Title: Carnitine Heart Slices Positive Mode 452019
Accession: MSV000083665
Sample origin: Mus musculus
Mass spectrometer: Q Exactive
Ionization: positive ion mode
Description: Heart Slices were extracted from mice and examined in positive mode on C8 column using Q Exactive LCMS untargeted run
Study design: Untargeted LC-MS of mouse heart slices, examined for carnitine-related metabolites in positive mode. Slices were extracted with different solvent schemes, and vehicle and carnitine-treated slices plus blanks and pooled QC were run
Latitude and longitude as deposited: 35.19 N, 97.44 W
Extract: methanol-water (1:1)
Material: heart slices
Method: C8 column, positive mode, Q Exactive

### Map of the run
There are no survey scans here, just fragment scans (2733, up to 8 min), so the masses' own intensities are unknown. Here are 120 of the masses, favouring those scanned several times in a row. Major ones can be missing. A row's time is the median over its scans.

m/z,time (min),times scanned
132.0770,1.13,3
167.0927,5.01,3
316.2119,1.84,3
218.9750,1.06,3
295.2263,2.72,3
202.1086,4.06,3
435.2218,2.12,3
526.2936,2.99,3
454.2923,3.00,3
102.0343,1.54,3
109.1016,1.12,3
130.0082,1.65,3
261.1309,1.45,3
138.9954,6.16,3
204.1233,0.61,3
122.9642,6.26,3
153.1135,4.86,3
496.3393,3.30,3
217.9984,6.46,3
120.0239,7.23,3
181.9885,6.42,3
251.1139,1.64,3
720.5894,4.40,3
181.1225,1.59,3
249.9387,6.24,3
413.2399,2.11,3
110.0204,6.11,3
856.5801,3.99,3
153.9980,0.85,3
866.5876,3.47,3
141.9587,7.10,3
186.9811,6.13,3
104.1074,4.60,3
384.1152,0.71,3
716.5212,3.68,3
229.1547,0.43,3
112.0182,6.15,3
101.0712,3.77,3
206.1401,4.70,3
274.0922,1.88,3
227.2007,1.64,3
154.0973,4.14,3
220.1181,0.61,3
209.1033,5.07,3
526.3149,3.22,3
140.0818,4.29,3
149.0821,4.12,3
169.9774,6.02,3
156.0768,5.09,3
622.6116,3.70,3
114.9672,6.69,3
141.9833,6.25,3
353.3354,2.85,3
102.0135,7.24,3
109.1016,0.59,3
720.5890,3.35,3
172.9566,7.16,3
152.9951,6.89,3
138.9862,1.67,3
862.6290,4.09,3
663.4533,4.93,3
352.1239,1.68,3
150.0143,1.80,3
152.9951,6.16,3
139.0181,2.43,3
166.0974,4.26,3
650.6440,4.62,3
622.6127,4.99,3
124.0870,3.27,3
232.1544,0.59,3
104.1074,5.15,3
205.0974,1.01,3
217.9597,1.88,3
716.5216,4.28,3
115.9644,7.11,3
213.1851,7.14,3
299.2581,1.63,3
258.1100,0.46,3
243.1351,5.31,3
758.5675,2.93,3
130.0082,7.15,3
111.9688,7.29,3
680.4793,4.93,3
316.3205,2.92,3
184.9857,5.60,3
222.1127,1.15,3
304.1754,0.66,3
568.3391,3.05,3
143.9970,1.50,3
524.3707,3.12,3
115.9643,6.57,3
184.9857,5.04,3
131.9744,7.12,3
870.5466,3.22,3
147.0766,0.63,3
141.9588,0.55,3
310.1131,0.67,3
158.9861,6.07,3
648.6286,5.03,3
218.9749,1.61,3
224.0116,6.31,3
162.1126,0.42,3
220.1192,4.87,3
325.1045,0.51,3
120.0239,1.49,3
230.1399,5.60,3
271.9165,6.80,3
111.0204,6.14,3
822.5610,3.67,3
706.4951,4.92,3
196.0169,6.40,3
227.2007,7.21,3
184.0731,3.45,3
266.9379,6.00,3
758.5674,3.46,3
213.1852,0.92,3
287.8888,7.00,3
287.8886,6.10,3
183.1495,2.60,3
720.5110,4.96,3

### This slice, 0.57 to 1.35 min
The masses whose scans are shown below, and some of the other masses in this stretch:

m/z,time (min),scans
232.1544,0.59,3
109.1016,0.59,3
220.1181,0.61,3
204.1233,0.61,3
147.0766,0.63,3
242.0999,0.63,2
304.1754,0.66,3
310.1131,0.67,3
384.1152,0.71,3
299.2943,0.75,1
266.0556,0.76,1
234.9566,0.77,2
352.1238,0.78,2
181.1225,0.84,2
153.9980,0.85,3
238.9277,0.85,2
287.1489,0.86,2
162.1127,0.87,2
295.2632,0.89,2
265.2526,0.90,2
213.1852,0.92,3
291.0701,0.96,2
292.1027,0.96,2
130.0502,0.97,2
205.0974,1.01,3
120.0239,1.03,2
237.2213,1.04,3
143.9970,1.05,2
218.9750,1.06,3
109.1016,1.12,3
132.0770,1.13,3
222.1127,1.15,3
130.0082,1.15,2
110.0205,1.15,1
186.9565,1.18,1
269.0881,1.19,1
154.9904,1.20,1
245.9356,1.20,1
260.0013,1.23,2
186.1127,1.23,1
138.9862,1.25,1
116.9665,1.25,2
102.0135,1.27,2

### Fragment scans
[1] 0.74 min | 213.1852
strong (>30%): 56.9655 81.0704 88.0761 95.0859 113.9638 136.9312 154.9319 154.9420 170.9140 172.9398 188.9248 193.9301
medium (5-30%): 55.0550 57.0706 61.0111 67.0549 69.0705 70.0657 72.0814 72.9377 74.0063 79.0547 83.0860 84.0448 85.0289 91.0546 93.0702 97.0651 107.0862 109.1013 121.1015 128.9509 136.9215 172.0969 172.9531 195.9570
Fragments with one fitting formula: 109.1013 C8H13+, 97.0651 C6H9O+, 95.0859 C7H11+, 85.0289 C4H5O2+, 83.0860 C6H11+, 81.0704 C6H9+, 69.0705 C5H9+, 67.0549 C5H7+, 57.0706 C4H9+, 55.0550 C4H7+.

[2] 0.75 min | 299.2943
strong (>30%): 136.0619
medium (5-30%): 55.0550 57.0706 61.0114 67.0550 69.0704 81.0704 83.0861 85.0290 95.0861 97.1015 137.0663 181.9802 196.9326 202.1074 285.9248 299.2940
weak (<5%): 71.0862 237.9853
Likely formula C19H38O2 ([M+H]+, ion C19H39O2+). Much of the strong signal is not assigned to this ion.

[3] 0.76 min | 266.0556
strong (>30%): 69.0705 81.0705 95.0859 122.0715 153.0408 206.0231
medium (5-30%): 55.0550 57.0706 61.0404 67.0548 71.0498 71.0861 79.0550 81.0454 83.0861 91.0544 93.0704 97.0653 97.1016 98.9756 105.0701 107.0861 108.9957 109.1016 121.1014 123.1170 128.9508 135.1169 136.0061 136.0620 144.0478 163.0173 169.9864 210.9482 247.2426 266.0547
Fragments with one fitting formula: 122.0715 C6H8N3+, 91.0544 C7H7+, 81.0454 C4H5N2+, 79.0550 C6H7+, 71.0498 C4H7O+, 57.0706 C4H9+, 55.0550 C4H7+.

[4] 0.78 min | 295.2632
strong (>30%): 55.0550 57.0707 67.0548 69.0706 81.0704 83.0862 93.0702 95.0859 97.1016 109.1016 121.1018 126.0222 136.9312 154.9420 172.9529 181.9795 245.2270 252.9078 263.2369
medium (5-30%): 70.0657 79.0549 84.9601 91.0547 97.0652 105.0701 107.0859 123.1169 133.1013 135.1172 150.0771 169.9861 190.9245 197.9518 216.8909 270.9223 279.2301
Fragments with one fitting formula: 135.1172 C10H15+, 123.1169 C9H15+, 121.1018 C9H13+, 109.1016 C8H13+, 107.0859 C8H11+, 97.1016 C7H13+, 97.0652 C6H9O+, 95.0859 C7H11+, 93.0702 C7H9+, 91.0547 C7H7+, 83.0862 C6H11+, 81.0704 C6H9+, 79.0549 C6H7+, 70.0657 C4H8N+, 69.0706 C5H9+, 67.0548 C5H7+, 57.0707 C4H9+, 55.0550 C4H7+. Often a marker: 91.0547 (benzyl or tropylium), 70.0657 (proline immonium); isomers are possible.

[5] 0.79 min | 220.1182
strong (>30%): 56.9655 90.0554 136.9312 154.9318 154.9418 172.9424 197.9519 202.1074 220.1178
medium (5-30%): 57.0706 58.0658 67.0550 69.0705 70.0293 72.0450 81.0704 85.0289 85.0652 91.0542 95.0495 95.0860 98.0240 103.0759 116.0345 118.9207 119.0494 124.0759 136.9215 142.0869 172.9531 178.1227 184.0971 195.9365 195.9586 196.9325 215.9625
[M+H]+ of C9H17NO5; best candidate, uncertain: pantothenic acid, CC(C)(CO)C(O)C(=O)NCCC(=O)O. Much of the strong signal is not assigned to this ion.

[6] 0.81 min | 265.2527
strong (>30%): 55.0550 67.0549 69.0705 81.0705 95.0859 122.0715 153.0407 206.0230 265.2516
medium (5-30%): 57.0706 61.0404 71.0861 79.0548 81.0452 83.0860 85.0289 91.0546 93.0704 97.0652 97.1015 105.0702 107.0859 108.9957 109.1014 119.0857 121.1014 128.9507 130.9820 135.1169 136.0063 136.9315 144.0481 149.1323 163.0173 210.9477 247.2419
Ion formula C18H33O+; adduct and structure open.
Assigned peaks:
55.0550 = C4H7+
57.0706 = C4H9+
67.0549 = C5H7+
69.0705 = C5H9+
71.0861 = C5H11+
79.0548 = C6H7+
81.0705 = C6H9+
83.0860 = C6H11+
91.0546 = C7H7+
93.0704 = C7H9+
95.0859 = C7H11+
97.0652 = C6H9O+
97.1015 = C7H13+
105.0702 = C8H9+
107.0859 = C8H11+
109.1014 = C8H13+
119.0857 = C9H11+
121.1014 = C9H13+
135.1169 = C10H15+
149.1323 = C11H17+
247.2419 = C18H31+
265.2516 = C18H33O+ precursor

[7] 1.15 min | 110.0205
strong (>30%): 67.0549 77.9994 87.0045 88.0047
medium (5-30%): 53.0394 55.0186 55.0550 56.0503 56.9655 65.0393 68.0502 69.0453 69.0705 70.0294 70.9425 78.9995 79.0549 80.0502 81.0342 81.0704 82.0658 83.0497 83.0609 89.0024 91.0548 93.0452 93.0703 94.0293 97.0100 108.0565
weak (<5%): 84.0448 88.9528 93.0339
Fragments with one fitting formula: 70.0294 C3H4NO+, 65.0393 C5H5+, 55.0186 C3H3O+.

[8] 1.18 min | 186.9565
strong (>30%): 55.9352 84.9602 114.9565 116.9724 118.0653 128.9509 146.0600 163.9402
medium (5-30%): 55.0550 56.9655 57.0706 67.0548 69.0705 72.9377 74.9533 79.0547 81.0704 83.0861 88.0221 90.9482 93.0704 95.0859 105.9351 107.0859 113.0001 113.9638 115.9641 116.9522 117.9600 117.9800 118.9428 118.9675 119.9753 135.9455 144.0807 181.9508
Reads as inorganic or metal-containing ion.

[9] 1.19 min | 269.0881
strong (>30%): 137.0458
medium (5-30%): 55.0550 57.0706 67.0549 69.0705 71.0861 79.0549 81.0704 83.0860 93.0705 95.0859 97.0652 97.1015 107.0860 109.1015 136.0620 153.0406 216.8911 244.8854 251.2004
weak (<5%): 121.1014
Likely Inosine, O=c1nc[nH]c2c1ncn2C1OC(CO)C(O)C1O (C10H12N4O5, [M+H]+).
Ranked candidates for C10H12N4O5 [M+H]+:
Inosine, O=c1nc[nH]c2c1ncn2C1OC(CO)C(O)C1O 0.72
Allopurinol riboside, OCC1OC(n2ncc3c(O)ncnc32)C(O)C1O 0.06
none of these 0.22
Assigned peaks:
55.0550 = C4H7+
57.0706 = C4H9+
67.0549 = C5H7+
69.0705 = C5H9+
79.0549 = C6H7+
81.0704 = C6H9+
83.0860 = C6H11+
93.0705 = C7H9+
95.0859 = C7H11+
97.0652 = C6H9O+
97.1015 = C7H13+
107.0860 = C8H11+
109.1015 = C8H13+
137.0458 = C5H5N4O+
153.0406 = C5H5N4O2+

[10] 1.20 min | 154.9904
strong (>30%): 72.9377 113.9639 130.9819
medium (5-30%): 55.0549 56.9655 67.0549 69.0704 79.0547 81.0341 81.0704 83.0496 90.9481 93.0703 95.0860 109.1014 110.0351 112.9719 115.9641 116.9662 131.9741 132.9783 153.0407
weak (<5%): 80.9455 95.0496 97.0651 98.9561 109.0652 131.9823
Likely iron adduct ion: FeC4H7N2O+. This scan alone may not settle the call.

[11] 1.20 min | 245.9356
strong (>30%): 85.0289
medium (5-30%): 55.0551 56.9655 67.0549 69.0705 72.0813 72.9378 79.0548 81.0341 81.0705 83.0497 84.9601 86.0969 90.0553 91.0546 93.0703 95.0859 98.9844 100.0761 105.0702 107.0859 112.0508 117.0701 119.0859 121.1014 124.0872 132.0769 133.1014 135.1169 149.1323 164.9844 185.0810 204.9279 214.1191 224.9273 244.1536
Not annotated.

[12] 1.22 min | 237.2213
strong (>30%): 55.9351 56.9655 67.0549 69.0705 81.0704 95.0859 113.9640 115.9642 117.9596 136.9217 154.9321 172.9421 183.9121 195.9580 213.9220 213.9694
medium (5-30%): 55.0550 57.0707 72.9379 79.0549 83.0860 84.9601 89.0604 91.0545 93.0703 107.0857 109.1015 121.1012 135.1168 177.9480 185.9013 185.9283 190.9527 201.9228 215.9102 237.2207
Tentative composition C16H29O+. This scan alone may not settle the call. Much of the strong signal is not assigned to this ion.

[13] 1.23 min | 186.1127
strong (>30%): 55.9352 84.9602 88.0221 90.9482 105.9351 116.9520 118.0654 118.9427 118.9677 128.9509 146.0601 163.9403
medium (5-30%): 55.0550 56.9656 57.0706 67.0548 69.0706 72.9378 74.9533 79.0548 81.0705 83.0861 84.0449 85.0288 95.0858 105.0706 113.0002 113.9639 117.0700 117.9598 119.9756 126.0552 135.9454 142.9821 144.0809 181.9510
Tentative composition C9H16NO3+. Another ion of the same compound would help confirm this. Much of the strong signal is not assigned to this ion.

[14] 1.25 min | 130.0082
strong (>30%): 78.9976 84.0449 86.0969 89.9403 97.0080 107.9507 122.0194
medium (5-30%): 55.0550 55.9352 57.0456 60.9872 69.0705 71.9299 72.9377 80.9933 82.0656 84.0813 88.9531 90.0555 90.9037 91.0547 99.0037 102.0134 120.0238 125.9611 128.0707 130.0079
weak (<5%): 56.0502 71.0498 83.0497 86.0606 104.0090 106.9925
No annotation.

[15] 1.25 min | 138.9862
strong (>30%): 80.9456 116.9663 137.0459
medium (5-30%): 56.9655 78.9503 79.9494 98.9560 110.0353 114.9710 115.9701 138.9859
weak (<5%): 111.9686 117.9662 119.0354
Reads as inorganic or metal-containing ion.

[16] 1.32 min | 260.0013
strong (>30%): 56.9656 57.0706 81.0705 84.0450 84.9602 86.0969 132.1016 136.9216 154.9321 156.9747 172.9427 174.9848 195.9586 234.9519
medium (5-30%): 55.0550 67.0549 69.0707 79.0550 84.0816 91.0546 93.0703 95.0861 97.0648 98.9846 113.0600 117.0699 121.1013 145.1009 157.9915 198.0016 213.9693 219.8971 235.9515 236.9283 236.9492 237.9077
Fragments with one fitting formula: 57.0706 C4H9+, 55.0550 C4H7+.

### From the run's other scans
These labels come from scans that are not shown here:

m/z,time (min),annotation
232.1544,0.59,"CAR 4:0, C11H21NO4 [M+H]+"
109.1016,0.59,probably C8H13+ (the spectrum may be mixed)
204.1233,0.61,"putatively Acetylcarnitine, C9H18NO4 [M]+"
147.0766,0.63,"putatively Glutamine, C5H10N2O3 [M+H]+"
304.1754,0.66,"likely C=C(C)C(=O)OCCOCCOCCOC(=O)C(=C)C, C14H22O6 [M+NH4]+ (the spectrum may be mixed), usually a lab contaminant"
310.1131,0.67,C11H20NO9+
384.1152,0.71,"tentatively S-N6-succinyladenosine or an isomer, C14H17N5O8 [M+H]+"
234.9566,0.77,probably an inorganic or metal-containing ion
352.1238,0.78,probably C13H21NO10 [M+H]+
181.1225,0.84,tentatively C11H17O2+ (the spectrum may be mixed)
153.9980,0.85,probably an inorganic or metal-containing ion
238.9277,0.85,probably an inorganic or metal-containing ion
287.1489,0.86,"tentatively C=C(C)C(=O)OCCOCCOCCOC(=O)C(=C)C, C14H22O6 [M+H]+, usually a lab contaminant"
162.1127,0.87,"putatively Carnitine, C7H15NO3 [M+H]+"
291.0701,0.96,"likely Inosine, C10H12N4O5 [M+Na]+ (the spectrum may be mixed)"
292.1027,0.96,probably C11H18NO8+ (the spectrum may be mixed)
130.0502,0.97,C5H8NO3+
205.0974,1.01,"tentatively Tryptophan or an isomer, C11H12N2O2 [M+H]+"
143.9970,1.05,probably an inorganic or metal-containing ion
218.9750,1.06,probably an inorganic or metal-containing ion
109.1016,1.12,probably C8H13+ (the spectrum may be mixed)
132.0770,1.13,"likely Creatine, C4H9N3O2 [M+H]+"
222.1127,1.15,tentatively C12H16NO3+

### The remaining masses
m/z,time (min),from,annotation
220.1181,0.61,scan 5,"tentatively pantothenic acid, C9H17NO5 [M+H]+ (the spectrum may be mixed)"
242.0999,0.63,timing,probably [M+Na]+ of the molecule that gives 220.1181 (tentatively pantothenic acid)
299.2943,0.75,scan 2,probably C19H38O2 [M+H]+ (the spectrum may be mixed)
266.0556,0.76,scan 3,unknown
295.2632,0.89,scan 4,unknown
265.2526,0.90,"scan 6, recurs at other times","C18H33O+ (perhaps background, or a peak's tail)"
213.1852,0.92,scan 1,unknown
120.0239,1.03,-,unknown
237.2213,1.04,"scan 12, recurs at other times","tentatively C16H29O+ (the spectrum may be mixed) (perhaps background, or a peak's tail)"
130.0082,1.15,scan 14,unknown
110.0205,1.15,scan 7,unknown
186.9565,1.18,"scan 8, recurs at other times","probably an inorganic or metal-containing ion (perhaps background, or a peak's tail)"
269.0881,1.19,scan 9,"likely Inosine, C10H12N4O5 [M+H]+"
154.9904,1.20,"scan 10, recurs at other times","probably an iron adduct ion (perhaps background, or a peak's tail)"
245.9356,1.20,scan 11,unknown
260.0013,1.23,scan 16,unknown
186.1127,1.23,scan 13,tentatively C9H16NO3+ (the spectrum may be mixed)
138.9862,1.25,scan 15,probably an inorganic or metal-containing ion
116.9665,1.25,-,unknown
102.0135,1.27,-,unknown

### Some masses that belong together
- At 0.61 min, 2 masses probably come from one molecule, tentatively pantothenic acid (C9H17NO5): 220.1181 [M+H]+ and 242.0999 [M+Na]+.